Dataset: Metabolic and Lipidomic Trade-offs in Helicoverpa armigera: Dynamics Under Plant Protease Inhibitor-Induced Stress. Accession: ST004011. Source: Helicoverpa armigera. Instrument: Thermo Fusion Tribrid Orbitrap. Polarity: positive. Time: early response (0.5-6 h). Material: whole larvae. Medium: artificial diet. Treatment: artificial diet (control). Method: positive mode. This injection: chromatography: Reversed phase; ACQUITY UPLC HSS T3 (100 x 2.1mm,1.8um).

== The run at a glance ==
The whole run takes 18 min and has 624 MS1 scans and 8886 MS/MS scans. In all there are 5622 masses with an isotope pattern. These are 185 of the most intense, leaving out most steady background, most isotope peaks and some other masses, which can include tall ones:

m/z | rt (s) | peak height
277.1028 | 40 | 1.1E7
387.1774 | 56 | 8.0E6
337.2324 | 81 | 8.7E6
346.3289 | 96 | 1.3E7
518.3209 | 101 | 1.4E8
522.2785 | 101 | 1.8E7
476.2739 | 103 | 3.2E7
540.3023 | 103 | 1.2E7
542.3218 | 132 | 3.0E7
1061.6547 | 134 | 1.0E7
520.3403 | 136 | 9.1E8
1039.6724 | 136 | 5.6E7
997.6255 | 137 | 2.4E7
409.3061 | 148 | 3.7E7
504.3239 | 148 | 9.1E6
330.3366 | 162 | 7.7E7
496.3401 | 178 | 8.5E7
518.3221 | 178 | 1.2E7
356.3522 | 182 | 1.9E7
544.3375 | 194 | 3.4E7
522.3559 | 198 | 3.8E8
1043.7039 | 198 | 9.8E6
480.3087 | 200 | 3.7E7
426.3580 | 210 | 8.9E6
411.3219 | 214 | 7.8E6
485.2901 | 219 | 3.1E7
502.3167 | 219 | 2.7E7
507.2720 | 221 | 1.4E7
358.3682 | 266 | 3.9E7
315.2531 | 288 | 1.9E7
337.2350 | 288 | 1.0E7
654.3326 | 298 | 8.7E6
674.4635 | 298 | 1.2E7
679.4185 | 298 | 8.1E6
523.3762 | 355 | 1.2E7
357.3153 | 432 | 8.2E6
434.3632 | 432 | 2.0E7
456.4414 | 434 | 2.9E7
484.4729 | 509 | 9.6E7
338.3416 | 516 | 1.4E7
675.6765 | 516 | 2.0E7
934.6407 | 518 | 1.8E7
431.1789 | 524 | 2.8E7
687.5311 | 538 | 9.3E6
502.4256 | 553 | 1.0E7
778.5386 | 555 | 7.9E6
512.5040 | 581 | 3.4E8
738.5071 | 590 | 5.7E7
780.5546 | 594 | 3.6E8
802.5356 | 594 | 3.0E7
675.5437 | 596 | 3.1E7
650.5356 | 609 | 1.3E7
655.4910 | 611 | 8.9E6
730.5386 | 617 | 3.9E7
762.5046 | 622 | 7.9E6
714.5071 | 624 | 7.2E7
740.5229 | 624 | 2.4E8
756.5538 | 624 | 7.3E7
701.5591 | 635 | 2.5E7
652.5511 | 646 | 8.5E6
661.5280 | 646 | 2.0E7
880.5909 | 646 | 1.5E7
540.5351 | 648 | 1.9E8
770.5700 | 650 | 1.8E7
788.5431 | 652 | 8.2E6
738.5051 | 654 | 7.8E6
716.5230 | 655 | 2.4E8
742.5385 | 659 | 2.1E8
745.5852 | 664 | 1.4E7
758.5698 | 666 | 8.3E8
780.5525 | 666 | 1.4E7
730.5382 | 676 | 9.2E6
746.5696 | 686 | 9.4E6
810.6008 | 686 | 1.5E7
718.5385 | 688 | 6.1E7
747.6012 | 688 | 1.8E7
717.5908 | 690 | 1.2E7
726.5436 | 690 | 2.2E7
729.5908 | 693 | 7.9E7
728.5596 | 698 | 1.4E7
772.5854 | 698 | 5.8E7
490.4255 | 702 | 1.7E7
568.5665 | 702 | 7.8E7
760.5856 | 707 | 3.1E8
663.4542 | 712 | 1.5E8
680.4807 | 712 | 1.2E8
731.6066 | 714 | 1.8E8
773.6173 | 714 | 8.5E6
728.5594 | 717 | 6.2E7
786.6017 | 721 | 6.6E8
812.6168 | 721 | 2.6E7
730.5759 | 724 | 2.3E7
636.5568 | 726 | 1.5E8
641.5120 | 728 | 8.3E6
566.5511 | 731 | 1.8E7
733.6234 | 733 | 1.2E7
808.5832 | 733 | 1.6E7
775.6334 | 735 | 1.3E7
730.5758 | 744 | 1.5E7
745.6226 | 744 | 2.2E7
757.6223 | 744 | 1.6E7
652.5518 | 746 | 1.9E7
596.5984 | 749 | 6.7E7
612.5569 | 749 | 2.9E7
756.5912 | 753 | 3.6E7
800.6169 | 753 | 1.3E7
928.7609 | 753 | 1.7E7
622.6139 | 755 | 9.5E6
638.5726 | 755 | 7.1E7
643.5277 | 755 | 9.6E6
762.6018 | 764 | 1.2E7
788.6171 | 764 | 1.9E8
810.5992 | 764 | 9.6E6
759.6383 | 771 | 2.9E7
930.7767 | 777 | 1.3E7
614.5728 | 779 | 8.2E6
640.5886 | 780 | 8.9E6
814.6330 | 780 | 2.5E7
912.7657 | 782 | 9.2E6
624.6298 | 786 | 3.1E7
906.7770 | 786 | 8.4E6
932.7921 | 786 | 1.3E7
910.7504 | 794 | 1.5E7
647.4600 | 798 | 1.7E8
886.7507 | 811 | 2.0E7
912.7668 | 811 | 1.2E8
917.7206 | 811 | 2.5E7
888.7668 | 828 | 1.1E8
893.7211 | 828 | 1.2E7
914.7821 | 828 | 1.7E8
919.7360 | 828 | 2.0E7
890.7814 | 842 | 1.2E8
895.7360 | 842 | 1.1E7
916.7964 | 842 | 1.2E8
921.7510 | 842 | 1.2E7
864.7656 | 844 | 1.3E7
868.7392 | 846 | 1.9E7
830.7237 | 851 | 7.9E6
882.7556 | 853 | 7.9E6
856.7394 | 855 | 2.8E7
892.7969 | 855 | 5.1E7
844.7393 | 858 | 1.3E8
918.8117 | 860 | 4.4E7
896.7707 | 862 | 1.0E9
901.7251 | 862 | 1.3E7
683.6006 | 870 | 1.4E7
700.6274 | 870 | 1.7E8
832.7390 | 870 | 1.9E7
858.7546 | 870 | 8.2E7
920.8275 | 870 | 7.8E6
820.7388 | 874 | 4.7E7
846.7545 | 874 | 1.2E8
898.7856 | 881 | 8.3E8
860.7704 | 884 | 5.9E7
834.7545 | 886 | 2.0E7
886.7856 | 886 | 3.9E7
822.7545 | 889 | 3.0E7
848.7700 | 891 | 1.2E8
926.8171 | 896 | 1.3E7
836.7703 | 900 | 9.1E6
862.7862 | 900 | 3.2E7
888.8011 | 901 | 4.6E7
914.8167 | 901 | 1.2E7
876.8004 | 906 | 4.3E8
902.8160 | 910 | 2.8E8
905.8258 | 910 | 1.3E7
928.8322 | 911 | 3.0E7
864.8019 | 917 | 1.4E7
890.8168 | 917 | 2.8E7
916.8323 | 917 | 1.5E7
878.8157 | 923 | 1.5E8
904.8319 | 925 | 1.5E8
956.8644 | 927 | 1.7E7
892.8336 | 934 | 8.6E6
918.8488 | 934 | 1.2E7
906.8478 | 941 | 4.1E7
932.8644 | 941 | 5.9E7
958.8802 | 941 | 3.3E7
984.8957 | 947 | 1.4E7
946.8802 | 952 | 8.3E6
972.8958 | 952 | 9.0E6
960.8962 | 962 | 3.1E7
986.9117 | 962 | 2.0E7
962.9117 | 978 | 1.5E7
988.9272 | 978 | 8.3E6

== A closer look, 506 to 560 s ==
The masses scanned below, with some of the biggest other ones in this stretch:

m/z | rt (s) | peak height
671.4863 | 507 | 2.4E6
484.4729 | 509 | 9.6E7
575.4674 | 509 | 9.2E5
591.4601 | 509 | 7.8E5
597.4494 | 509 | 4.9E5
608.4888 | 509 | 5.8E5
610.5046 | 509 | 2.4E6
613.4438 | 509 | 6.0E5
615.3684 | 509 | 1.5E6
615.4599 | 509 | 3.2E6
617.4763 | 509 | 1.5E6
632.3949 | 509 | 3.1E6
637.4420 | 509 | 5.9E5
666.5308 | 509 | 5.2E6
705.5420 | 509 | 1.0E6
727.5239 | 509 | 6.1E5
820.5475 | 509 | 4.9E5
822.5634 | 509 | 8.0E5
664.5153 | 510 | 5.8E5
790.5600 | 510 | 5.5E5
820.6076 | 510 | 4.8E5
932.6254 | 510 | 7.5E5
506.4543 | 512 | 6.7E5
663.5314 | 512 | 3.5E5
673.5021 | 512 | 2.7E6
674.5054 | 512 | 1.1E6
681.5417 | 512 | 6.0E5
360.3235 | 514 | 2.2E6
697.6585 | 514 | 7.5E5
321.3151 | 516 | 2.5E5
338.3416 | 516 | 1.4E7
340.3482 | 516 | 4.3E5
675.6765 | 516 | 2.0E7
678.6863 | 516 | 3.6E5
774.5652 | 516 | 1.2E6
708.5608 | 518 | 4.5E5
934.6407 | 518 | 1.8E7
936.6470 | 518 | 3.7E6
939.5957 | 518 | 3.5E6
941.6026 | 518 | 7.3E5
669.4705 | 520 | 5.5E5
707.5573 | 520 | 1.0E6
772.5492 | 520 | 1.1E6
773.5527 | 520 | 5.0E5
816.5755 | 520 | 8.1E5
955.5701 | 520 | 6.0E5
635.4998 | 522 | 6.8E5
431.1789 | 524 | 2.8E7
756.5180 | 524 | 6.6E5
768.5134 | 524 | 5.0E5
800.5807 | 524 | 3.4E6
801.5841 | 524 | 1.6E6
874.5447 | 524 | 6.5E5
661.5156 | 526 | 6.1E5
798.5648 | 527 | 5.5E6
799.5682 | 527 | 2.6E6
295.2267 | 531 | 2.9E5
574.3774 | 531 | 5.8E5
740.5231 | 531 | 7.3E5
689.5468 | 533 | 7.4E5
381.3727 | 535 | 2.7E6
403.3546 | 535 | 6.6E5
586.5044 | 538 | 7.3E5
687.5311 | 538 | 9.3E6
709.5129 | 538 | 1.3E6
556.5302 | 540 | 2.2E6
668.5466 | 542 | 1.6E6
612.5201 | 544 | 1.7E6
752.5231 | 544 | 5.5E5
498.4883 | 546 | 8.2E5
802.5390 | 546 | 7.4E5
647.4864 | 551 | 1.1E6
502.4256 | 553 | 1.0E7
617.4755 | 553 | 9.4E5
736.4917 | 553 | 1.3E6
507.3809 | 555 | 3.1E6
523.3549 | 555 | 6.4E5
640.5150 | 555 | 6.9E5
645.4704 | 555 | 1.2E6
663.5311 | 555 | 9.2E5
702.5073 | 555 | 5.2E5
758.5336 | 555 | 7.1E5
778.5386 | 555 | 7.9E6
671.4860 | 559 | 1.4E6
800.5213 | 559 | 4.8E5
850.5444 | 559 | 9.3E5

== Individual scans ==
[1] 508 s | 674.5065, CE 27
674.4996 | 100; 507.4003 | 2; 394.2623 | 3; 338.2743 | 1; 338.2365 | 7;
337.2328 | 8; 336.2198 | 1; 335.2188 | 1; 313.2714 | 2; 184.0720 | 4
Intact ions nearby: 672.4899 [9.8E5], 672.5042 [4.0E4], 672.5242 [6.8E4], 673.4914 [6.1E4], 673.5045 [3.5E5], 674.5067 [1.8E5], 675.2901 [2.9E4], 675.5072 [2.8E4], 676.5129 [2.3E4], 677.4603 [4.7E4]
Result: Formula: undetermined. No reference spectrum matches.

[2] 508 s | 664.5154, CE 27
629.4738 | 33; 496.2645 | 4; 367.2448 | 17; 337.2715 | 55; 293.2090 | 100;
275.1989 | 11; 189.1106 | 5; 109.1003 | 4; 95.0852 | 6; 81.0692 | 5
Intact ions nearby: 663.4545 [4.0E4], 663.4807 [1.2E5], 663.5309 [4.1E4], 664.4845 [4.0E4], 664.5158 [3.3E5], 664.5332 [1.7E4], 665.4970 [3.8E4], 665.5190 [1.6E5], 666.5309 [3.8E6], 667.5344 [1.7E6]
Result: Best ion formula, uncertain: C39H70NO7+.
Fragment ions: 629.4738 C39H65O6+ (H2O + NH3 lost); 367.2448 C21H35O5+; 337.2715 C21H37O3+; 293.2090 C18H29O3+; 275.1989 C18H27O2+; 189.1106 C9H17O4+; 109.1003 C8H13+; 95.0852 C7H11+; 81.0692 C6H9+

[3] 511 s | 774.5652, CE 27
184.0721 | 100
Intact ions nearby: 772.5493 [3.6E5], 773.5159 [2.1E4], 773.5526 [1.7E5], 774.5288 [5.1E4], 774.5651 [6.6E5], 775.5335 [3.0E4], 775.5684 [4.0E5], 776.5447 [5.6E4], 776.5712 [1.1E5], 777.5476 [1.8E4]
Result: Likely the lipid PC 34:2;O (C42H80NO9P, [M+H]+).
Fragment ions: 184.0721 C5H15NO4P+

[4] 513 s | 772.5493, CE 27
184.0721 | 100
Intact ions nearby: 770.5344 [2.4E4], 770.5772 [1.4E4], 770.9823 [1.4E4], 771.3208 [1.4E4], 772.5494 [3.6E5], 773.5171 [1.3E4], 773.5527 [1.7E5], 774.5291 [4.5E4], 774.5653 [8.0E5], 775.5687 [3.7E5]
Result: Likely the lipid PC 34:3;O (C42H78NO9P, [M+H]+).
Fragment ions: 184.0721 C5H15NO4P+

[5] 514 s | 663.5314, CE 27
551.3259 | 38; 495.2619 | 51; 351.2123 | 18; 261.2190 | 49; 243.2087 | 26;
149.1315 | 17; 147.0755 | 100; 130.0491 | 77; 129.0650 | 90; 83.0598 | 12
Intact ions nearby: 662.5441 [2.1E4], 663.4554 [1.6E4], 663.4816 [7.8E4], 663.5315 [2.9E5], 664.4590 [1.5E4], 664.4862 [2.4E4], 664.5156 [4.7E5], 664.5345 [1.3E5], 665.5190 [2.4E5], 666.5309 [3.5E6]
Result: C39H71N2O6+; most likely C39H70N2O6 as [M+H]+. No structure assigned. Class: Carboxylic acids and derivatives.
Structure candidates for C39H70N2O6 [M+H]+, most likely first: CCCCCC=CCC=CC(CCCCCCC(=O)NC(CCC(N)=O)C(=O)O)OC(=O)CCCCCCCCCCCCCCC (in silico), p=0.19; other, p=0.81
Fragment ions: 261.2190 C18H29O+; 243.2087 C18H27+; 149.1315 C11H17+; 147.0755 C5H11N2O3+; 130.0491 C5H8NO3+; 129.0650 C5H9N2O2+; 83.0598 C4H7N2+

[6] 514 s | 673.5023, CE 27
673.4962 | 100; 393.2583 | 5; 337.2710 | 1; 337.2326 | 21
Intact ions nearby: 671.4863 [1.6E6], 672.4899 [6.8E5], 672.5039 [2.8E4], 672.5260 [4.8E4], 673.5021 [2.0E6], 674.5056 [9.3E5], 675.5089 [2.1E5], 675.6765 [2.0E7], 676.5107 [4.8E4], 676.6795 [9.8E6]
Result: C39H70NaO7+; most likely C39H70O7 as [M+Na]+. No structure assigned.
Fragment ions: 673.4962 C39H70NaO7+ precursor; 393.2583 C21H38NaO5+; 337.2710 C21H37O3+; 337.2326 C18H34NaO4+

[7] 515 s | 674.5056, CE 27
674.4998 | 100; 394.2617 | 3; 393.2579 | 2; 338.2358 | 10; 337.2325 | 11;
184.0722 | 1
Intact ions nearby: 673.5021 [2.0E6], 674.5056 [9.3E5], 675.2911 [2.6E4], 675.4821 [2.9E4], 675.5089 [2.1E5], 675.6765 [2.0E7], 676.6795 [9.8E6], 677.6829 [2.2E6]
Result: Best ion formula, uncertain: C39H70NaO7+.

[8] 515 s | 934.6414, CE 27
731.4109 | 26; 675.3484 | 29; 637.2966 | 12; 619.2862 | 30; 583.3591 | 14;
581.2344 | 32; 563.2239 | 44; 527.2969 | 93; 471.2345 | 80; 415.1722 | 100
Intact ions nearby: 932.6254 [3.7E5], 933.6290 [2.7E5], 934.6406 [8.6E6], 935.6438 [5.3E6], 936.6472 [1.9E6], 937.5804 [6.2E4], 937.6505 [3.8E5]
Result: Tentatively CC(C)(C)c1cc(CCC(=O)OCC(CO)(COC(=O)CCc2cc(C(C)(C)C)c(O)c(C(C)(C)C)c2)COC(=O)CCc2cc(C(C)(C)C)c(O)c(C(C)(C)C)c2)cc(C(C)(C)C)c1O (C56H84O10, [M+NH4]+).
Structure candidates for C56H84O10 [M+NH4]+, most likely first: CC(C)(C)c1cc(CCC(=O)OCC(CO)(COC(=O)CCc2cc(C(C)(C)C)c(O)c(C(C)(C)C)c2)COC(=O)CCc2cc(C(C)(C)C)c(O)c(C(C)(C)C)c2)cc(C(C)(C)C)c1O, p=0.70; other, p=0.30
Fragment ions: 637.2966 C36H45O10+; 583.3591 C35H51O7+; 581.2344 C32H37O10+; 527.2969 C31H43O7+; 471.2345 C27H35O7+; 415.1722 C23H27O7+

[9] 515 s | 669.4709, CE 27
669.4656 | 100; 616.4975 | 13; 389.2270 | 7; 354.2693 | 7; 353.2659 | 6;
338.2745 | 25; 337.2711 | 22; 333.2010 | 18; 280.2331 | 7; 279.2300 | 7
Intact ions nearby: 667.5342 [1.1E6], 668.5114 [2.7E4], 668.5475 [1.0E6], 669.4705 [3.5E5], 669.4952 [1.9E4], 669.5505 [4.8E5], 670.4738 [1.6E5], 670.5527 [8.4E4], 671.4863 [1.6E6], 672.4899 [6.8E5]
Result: Best ion formula, uncertain: C39H66NaO7+. Another ion of the same compound would help confirm this. The spectrum may be mixed.
Fragment ions: 669.4656 C39H66NaO7+ precursor; 389.2270 C21H34NaO5+; 353.2659 C21H37O4+; 337.2711 C21H37O3+; 333.2010 C18H30NaO4+; 279.2300 C18H31O2+

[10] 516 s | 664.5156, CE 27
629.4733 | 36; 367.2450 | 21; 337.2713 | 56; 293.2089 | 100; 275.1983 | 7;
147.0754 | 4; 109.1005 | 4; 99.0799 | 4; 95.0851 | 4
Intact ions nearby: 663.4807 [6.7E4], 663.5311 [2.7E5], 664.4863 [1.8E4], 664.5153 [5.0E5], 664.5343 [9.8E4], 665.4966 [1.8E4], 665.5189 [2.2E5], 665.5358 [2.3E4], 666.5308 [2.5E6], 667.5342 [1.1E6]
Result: Best ion formula, uncertain: C39H70NO7+.
Fragment ions: 629.4733 C39H65O6+ (H2O + NH3 lost); 367.2450 C21H35O5+; 337.2713 C21H37O3+; 293.2089 C18H29O3+; 275.1983 C18H27O2+; 109.1005 C8H13+; 99.0799 C6H11O+; 95.0851 C7H11+

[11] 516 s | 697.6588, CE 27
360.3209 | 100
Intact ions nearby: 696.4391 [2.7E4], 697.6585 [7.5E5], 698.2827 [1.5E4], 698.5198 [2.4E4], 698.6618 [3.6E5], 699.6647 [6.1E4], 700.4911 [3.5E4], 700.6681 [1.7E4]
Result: Best ion formula, uncertain: C44H86N2NaO2+.
Fragment ions: 360.3209 C22H43NNaO+

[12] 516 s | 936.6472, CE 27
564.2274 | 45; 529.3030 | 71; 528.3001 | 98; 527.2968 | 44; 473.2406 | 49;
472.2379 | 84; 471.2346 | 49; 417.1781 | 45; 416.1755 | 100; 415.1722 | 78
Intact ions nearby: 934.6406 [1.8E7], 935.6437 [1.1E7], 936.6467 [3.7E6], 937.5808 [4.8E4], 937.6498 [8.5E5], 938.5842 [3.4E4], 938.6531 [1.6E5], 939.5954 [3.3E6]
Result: Best ion formula, uncertain: C56H88NO10+. The selected precursor is its M+2 isotope peak.

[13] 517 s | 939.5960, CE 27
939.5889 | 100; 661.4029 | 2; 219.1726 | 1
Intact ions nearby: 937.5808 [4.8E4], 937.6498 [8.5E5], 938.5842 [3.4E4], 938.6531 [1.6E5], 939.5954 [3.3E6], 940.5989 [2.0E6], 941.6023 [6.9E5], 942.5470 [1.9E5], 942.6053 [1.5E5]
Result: Comes out with scan 8, and together they fit one molecule, C56H84O10, as [M+NH4]+ there and [M+Na]+ here. The ion is then C56H84NaO10+.
Structure candidates for C56H84O10 [M+Na]+, most likely first: CC(C)(C)c1cc(CCC(=O)OCC(CO)(COC(=O)CCc2cc(C(C)(C)C)c(O)c(C(C)(C)C)c2)COC(=O)CCc2cc(C(C)(C)C)c(O)c(C(C)(C)C)c2)cc(C(C)(C)C)c1O, p=0.35; other, p=0.65
Fragment ions: 939.5889 C56H84NaO10+ precursor; 661.4029 C39H58NaO7+; 219.1726 C15H23O+

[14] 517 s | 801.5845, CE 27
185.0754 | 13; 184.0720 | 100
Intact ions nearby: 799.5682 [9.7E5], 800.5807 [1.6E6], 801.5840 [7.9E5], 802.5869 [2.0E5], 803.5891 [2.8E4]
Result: Likely the lipid PC 36:3;O (C44H82NO9P, [M+H]+). The selected precursor is its M+1 isotope peak.

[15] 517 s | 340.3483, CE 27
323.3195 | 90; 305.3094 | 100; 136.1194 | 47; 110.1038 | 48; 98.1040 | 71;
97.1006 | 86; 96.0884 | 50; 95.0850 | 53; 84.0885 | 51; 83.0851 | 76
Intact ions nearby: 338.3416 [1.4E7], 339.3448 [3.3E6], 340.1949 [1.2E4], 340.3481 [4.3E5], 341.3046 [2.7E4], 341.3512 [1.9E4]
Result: Losses from the precursor: NH3 to 323.3195, H2O + NH3 to 305.3094. Fragments with one fitting formula: 97.1006 C7H13+, 95.0850 C7H11+, 83.0851 C6H11+. Formula: undetermined. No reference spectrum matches.

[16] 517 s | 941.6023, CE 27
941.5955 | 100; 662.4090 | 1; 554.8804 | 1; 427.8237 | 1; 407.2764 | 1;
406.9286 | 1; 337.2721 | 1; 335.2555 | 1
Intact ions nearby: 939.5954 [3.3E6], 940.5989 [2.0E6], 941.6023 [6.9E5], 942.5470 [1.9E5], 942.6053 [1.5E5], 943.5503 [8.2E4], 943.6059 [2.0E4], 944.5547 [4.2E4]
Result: Best ion formula, uncertain: C56H84NaO10+. The selected precursor is its M+2 isotope peak.

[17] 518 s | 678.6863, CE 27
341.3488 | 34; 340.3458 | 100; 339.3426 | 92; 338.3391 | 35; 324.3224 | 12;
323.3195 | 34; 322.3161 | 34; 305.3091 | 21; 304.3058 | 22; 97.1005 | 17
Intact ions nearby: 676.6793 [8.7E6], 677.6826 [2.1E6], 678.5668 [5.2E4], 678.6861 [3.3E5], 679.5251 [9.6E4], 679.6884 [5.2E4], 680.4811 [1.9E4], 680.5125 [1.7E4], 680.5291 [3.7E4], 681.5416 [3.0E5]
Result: Fragments with one fitting formula: 97.1005 C7H13+. Formula: undetermined. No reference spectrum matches.

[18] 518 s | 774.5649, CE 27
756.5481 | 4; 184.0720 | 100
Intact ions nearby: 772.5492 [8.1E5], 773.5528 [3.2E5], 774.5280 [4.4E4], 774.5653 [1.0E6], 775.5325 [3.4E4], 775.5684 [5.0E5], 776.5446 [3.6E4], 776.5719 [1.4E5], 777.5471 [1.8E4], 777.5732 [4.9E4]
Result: C42H81NO9P+; most likely C42H80NO9P as [M+H]+. No structure assigned. Class: Glycerophospholipids.
Fragment ions: 756.5481 C42H79NO8P+ (H2O lost); 184.0720 C5H15NO4P+

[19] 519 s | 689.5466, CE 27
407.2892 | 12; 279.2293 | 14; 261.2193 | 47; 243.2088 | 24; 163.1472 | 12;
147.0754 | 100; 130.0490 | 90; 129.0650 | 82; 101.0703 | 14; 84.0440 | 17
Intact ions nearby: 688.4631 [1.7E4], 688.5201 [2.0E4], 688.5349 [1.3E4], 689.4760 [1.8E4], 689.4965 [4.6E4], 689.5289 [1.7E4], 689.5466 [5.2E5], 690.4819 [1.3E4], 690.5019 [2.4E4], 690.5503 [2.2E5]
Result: C41H73N2O6+; most likely C41H72N2O6 as [M+H]+. No structure assigned. Class: Carboxylic acids and derivatives.
Structure candidates for C41H72N2O6 [M+H]+, most likely first: CCCCCCCCC=CCCCCCCCC(=O)OC(C)CCCC=CCC=CCCCCCCCC(=O)NC(CCC(N)=O)C(=O)O (in silico), p=0.07; CCCCCC=CCC=CC(CCCCCCC(=O)NC(CCC(N)=O)C(=O)O)OC(=O)CCCCCCCC=CCCCCCCCC (in silico), p=0.05; other, p=0.88
Fragment ions: 407.2892 C23H39N2O4+; 279.2293 C18H31O2+; 261.2193 C18H29O+; 243.2088 C18H27+; 163.1472 C12H19+; 147.0754 C5H11N2O3+; 130.0490 C5H8NO3+; 129.0650 C5H9N2O2+; 101.0703 C4H9N2O+; 84.0440 C4H6NO+

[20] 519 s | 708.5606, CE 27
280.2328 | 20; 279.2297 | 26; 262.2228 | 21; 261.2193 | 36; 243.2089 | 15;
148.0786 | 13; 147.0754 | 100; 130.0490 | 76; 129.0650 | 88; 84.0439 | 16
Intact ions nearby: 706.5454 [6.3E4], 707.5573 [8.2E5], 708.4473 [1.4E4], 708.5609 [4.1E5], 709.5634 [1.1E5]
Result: Fragments with one fitting formula: 147.0754 C5H11N2O3+, 130.0490 C5H8NO3+, 129.0650 C5H9N2O2+, 84.0439 C4H6NO+. Possible markers: 84.0439 (glutamate or glutamine fragment). Formula: undetermined. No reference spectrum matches.

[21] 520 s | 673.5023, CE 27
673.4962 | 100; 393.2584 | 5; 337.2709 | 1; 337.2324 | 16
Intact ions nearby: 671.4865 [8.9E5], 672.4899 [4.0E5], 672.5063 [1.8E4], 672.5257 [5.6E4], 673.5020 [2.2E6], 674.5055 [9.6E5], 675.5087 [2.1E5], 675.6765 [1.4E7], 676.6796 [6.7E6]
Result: C39H70NaO7+; most likely C39H70O7 as [M+Na]+. No structure assigned.
Fragment ions: 673.4962 C39H70NaO7+ precursor; 393.2584 C21H38NaO5+; 337.2709 C21H37O3+; 337.2324 C18H34NaO4+

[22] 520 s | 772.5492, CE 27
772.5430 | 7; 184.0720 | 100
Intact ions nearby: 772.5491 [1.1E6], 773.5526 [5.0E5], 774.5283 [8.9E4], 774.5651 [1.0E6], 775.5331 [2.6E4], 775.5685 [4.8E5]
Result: Likely the lipid PC 34:3;O (C42H78NO9P, [M+H]+).
Fragment ions: 772.5430 C42H79NO9P+ precursor; 184.0720 C5H15NO4P+

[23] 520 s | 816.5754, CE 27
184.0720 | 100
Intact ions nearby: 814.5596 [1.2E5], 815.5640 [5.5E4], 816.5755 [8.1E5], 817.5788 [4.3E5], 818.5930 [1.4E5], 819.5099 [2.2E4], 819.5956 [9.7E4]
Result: Likely the lipid PC 36:3;O2 (C44H82NO10P, [M+H]+).
Fragment ions: 184.0720 C5H15NO4P+

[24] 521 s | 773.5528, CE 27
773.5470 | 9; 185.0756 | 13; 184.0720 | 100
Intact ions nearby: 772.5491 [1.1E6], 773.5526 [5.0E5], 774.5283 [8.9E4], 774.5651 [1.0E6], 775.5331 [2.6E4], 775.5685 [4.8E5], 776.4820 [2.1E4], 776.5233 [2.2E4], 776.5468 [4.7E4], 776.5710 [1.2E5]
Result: Likely the lipid PC 34:3;O (C42H78NO9P, [M+H]+). The selected precursor is its M+1 isotope peak.

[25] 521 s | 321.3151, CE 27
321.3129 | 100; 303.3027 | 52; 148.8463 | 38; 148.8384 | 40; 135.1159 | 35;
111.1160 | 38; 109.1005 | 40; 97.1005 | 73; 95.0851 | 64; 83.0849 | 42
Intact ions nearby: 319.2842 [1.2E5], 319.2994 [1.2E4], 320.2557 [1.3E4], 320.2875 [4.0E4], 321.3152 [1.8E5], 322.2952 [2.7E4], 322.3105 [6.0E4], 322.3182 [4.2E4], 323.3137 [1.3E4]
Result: Ion formula C22H41O+; adduct and structure open.
Fragment ions: 321.3129 C22H41O+ precursor; 303.3027 C22H39+ (H2O lost); 135.1159 C10H15+; 111.1160 C8H15+; 109.1005 C8H13+; 97.1005 C7H13+; 95.0851 C7H11+; 83.0849 C6H11+

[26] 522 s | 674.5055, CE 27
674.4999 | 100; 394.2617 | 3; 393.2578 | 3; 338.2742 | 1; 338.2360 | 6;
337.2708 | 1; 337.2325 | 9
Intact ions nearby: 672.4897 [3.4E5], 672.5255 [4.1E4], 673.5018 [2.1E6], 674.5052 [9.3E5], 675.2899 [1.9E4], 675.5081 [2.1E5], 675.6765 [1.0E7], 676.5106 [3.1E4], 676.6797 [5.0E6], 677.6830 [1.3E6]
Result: Best ion formula, uncertain: C39H70NaO7+.

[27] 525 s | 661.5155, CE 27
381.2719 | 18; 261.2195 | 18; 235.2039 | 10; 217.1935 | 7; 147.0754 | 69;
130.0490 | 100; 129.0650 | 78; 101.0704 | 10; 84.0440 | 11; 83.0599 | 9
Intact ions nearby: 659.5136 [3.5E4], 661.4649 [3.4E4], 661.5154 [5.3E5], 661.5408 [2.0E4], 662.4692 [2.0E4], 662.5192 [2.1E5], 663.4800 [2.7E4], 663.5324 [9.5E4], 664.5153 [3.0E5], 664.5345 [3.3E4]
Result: C39H69N2O6+; most likely C39H68N2O6 as [M+H]+. No structure assigned.
Structure candidates for C39H68N2O6 [M+H]+, most likely first: CCCCCC=CCC=CCCCCCCCC(=O)OC(C=CCCCCCC)CCCCCCC(=O)NC(CCC(N)=O)C(=O)O (in silico), p=0.09; CCCCCC=CCC=CC(CCCCCCC(=O)NC(CCC(N)=O)C(=O)O)OC(=O)CCCCCCCC=CCCCCCC (in silico), p=0.06; other, p=0.85
Fragment ions: 381.2719 C21H37N2O4+; 261.2195 C18H29O+; 235.2039 C16H27O+; 217.1935 C16H25+; 147.0754 C5H11N2O3+; 130.0490 C5H8NO3+; 129.0650 C5H9N2O2+; 101.0704 C4H9N2O+; 84.0440 C4H6NO+; 83.0599 C4H7N2+

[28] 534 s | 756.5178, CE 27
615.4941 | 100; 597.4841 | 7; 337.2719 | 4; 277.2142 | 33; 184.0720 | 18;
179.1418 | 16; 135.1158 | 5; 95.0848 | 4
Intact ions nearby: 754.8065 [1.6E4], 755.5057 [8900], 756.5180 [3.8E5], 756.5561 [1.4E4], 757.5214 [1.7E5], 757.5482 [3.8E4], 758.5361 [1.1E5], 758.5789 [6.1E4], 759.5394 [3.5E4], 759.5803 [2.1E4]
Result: Ion formula C41H75NO9P+; adduct and structure open. Class: Glycerophospholipids.
Fragment ions: 615.4941 C39H67O5+; 337.2719 C21H37O3+; 277.2142 C18H29O2+; 184.0720 C5H15NO4P+; 179.1418 C12H19O+; 135.1158 C10H15+; 95.0848 C7H11+

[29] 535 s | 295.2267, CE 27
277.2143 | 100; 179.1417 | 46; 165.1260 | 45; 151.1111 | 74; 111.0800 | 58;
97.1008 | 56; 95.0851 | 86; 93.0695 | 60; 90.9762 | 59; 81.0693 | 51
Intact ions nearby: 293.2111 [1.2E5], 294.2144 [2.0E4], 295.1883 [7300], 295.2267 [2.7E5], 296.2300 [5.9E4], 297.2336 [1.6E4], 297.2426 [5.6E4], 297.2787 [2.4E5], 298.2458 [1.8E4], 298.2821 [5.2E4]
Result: Ion formula C18H31O3+; adduct and structure open.
Fragment ions: 277.2143 C18H29O2+ (H2O lost); 179.1417 C12H19O+; 165.1260 C11H17O+; 151.1111 C10H15O+; 111.0800 C7H11O+; 97.1008 C7H13+; 95.0851 C7H11+; 93.0695 C7H9+; 81.0693 C6H9+

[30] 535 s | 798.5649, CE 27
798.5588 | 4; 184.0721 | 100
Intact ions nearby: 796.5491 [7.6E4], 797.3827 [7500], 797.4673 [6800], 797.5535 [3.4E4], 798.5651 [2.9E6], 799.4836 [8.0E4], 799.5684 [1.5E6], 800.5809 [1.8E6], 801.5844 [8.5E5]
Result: Lipid PC 36:4;O (C44H80NO9P, [M+H]+); chains and positions are not fixed.
Fragment ions: 798.5588 C44H81NO9P+ precursor; 184.0721 C5H15NO4P+

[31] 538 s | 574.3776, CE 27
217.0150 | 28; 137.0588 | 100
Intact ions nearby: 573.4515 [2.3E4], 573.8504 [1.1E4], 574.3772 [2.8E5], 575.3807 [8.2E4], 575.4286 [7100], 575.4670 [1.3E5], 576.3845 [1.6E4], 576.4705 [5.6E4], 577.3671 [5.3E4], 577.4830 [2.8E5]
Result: C30H56NO7S+; most likely C30H52O7S as [M+NH4]+. No structure assigned.
Structure candidates for C30H52O7S [M+NH4]+, most likely first: CCCCCCCCCCCCCCCCCCCCCC(=O)OCCc1ccc(O)c(OS(=O)(=O)O)c1 (in silico), p=0.12; CCCCCCCCCCCCCCCCCCCCCC(=O)OCCc1ccc(OS(=O)(=O)O)c(O)c1 (in silico), p=0.06; other, p=0.82
Fragment ions: 217.0150 C8H9O5S+; 137.0588 C8H9O2+

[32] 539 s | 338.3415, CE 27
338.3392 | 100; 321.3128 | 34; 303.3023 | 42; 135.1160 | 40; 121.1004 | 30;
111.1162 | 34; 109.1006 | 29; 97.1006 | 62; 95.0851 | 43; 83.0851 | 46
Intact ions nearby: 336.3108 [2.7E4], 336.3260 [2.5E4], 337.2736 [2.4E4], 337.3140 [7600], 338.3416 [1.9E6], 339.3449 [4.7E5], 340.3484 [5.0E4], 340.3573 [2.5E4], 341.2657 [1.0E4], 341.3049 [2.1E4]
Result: Ion formula C22H44NO+; adduct and structure open. Class: Fatty Acyls. May be an in-source fragment.
Fragment ions: 338.3392 C22H44NO+ precursor; 321.3128 C22H41O+ (NH3 lost); 303.3023 C22H39+ (H2O + NH3 lost); 135.1160 C10H15+; 121.1004 C9H13+; 111.1162 C8H15+; 109.1006 C8H13+; 97.1006 C7H13+; 95.0851 C7H11+; 83.0851 C6H11+

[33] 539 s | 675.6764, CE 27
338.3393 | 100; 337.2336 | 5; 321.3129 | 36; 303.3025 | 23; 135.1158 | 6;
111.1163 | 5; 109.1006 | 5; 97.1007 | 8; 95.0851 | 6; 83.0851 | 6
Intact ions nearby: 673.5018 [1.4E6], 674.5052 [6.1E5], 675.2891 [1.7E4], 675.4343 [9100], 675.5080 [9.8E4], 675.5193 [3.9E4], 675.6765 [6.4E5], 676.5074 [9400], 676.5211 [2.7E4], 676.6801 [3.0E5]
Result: Elutes with scan 32, and together they fit one molecule, C22H43NO, as [M+H]+ there and [2M+H]+ here. The ion is then C44H87N2O2+.
Fragment ions: 338.3393 C22H44NO+; 321.3129 C22H41O+; 303.3025 C22H39+; 135.1158 C10H15+; 111.1163 C8H15+; 109.1006 C8H13+; 97.1007 C7H13+; 95.0851 C7H11+; 83.0851 C6H11+

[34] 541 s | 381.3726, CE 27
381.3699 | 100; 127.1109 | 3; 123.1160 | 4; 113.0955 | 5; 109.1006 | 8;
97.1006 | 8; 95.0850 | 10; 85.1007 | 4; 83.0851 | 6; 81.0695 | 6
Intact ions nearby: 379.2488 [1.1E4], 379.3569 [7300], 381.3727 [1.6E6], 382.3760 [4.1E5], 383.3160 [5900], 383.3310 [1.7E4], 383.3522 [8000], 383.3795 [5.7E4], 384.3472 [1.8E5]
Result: Ion formula C25H49O2+; adduct and structure open.
Fragment ions: 381.3699 C25H49O2+ precursor; 127.1109 C8H15O+; 123.1160 C9H15+; 113.0955 C7H13O+; 109.1006 C8H13+; 97.1006 C7H13+; 95.0850 C7H11+; 85.1007 C6H13+; 83.0851 C6H11+; 81.0695 C6H9+

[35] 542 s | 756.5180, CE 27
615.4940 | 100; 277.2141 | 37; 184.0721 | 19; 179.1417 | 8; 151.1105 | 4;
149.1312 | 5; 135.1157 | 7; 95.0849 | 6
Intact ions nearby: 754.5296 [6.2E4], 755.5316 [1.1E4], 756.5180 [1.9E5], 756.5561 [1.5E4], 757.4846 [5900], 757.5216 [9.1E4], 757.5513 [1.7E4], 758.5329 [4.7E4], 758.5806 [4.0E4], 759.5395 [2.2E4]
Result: Ion formula C41H75NO9P+; adduct and structure open. Class: Glycerophospholipids.
Fragment ions: 615.4940 C39H67O5+; 277.2141 C18H29O2+; 184.0721 C5H15NO4P+; 179.1417 C12H19O+; 151.1105 C10H15O+; 149.1312 C11H17+; 135.1157 C10H15+; 95.0849 C7H11+

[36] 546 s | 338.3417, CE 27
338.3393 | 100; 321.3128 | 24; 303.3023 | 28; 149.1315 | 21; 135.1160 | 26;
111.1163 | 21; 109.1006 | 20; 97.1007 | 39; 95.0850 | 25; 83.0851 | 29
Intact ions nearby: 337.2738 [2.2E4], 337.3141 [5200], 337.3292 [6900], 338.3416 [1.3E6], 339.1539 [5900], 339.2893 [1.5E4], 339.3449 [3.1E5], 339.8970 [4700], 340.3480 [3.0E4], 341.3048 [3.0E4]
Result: Lipid FA 22:1 amide (C22H43NO, [M+H]+), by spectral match. (fatty acid amide).
Fragment ions: 338.3393 C22H44NO+ precursor; 321.3128 C22H41O+ (NH3 lost); 303.3023 C22H39+ (H2O + NH3 lost); 149.1315 C11H17+; 135.1160 C10H15+; 111.1163 C8H15+; 109.1006 C8H13+; 97.1007 C7H13+; 95.0850 C7H11+; 83.0851 C6H11+

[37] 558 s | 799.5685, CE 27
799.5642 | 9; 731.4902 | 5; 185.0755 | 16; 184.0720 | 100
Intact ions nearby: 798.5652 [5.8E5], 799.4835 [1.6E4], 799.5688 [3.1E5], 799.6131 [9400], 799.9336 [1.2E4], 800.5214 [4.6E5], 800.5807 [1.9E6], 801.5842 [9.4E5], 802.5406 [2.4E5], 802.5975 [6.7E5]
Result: Lipid PC 36:4;O (C44H80NO9P, [M+H]+); chains and positions are not fixed. The selected precursor is its M+1 isotope peak.

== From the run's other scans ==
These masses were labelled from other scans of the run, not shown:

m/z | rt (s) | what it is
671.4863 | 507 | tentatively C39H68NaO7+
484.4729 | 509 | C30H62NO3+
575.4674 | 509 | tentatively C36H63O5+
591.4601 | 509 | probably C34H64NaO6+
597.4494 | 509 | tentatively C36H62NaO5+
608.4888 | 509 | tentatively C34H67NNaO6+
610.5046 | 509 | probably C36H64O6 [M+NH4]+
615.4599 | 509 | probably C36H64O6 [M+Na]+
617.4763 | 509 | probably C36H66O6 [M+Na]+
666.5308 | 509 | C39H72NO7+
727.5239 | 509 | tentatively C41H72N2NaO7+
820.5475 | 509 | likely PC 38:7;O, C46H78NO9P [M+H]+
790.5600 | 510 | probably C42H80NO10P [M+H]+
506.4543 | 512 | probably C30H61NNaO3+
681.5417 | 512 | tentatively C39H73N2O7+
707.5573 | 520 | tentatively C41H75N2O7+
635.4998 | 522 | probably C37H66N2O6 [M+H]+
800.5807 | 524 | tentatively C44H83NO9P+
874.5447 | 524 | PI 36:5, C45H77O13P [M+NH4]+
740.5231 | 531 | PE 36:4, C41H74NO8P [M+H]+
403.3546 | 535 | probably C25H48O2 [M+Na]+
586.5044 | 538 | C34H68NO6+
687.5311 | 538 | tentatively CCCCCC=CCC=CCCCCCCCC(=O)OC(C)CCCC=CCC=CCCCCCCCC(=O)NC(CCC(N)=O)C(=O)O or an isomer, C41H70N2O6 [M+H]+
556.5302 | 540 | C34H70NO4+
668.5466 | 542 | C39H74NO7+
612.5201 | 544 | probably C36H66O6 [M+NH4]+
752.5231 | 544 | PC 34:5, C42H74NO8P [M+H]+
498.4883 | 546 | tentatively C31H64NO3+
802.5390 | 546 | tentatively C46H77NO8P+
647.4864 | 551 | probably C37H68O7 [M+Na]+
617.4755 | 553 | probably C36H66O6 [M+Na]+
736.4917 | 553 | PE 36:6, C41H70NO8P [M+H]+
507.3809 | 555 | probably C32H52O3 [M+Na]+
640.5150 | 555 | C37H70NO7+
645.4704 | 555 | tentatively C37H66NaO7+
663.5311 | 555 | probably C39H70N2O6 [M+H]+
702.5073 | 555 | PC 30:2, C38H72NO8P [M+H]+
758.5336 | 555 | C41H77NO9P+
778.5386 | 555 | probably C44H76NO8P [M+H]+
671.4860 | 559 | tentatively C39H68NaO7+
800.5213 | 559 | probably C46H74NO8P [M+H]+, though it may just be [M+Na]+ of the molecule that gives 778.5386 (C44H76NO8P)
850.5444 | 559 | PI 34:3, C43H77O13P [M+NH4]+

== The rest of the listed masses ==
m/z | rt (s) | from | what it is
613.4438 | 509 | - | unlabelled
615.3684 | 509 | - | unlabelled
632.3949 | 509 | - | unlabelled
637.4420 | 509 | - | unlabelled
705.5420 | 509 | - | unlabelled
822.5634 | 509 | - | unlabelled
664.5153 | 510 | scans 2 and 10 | tentatively C39H70NO7+
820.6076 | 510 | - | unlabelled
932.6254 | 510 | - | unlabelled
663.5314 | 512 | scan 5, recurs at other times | probably C39H70N2O6 [M+H]+ (perhaps background, or a peak's tail)
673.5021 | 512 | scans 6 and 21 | probably C39H70O7 [M+Na]+
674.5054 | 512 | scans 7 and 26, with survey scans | probably an isotope peak of 673.5021
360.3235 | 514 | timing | probably [M+Na]+ of the molecule that gives 338.3416 (putatively FA 22:1 amide), usually a lab contaminant
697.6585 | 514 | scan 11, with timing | probably [2M+Na]+ of the molecule that gives 338.3416 (putatively FA 22:1 amide), usually a lab contaminant
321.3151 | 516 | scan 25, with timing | probably [M+H-NH3]+ of the molecule that gives 338.3416 (putatively FA 22:1 amide), usually a lab contaminant
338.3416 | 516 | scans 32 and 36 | putatively FA 22:1 amide, C22H43NO [M+H]+, usually a lab contaminant
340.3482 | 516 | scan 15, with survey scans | probably an isotope peak of 338.3416
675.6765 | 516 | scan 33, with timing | probably [2M+H]+ of the molecule that gives 338.3416 (putatively FA 22:1 amide), usually a lab contaminant
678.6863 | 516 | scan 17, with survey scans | probably an isotope peak of 675.6765
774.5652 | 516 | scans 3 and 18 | likely PC 34:2;O, C42H80NO9P [M+H]+
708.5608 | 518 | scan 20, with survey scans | probably an isotope peak of 707.5573
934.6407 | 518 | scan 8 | tentatively CC(C)(C)c1cc(CCC(=O)OCC(CO)(COC(=O)CCc2cc(C(C)(C)C)c(O)c(C(C)(C)C)c2)COC(=O)CCc2cc(C(C)(C)C)c(O)c(C(C)(C)C)c2)cc(C(C)(C)C)c1O, C56H84O10 [M+NH4]+, usually a lab contaminant
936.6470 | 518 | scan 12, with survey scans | probably an isotope peak of 934.6407
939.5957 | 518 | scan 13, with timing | probably [M+Na]+ of the molecule that gives 934.6407 (C56H84O10), usually a lab contaminant
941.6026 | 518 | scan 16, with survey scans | probably an isotope peak of 939.5957
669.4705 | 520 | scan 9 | tentatively C39H66NaO7+ (the spectrum may be mixed)
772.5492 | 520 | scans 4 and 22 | likely PC 34:3;O, C42H78NO9P [M+H]+
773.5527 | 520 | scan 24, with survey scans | probably an isotope peak of 772.5492
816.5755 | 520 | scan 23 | likely PC 36:3;O2, C44H82NO10P [M+H]+
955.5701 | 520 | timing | probably [M+K]+ of the molecule that gives 934.6407 (C56H84O10), usually a lab contaminant
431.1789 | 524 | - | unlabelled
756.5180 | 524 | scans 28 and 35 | C41H75NO9P+
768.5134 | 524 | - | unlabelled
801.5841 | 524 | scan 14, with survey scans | probably an isotope peak of 800.5807
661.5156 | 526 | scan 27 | probably C39H68N2O6 [M+H]+
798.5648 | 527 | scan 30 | PC 36:4;O, C44H80NO9P [M+H]+
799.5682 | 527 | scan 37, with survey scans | probably an isotope peak of 798.5648
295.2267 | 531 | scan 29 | C18H31O3+
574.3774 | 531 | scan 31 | probably C30H52O7S [M+NH4]+
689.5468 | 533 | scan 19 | probably C41H72N2O6 [M+H]+
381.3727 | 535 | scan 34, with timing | probably [M+H]+ of the molecule that gives 403.3546 (C25H48O2)
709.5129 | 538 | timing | probably [M+Na]+ of the molecule that gives 687.5311 (C41H70N2O6)
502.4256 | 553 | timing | probably [M+NH4]+ of the molecule that gives 507.3809 (C32H52O3)
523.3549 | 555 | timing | probably [M+K]+ of the molecule that gives 507.3809 (C32H52O3)

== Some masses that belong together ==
- At 516 s, 5 masses probably come from one molecule, putatively FA 22:1 amide (C22H43NO), usually a lab contaminant: 338.3416 [M+H]+, 360.3235 [M+Na]+, 675.6765 [2M+H]+, 697.6585 [2M+Na]+ and 321.3151 [M+H-NH3]+.
- At 518 s, 3 masses probably come from one molecule, tentatively CC(C)(C)c1cc(CCC(=O)OCC(CO)(COC(=O)CCc2cc(C(C)(C)C)c(O)c(C(C)(C)C)c2)COC(=O)CCc2cc(C(C)(C)C)c(O)c(C(C)(C)C)c2)cc(C(C)(C)C)c1O (C56H84O10), usually a lab contaminant: 934.6407 [M+NH4]+, 939.5957 [M+Na]+ and 955.5701 [M+K]+.
- At 535 s, 2 masses probably come from one molecule, C25H48O2: 403.3546 [M+Na]+ and 381.3727 [M+H]+.
- At 538 s, 2 masses probably come from one molecule, tentatively CCCCCC=CCC=CCCCCCCCC(=O)OC(C)CCCC=CCC=CCCCCCCCC(=O)NC(CCC(N)=O)C(=O)O or an isomer (C41H70N2O6): 687.5311 [M+H]+ and 709.5129 [M+Na]+.
- At 555 s, 3 masses probably come from one molecule, C32H52O3: 507.3809 [M+Na]+, 502.4256 [M+NH4]+ and 523.3549 [M+K]+.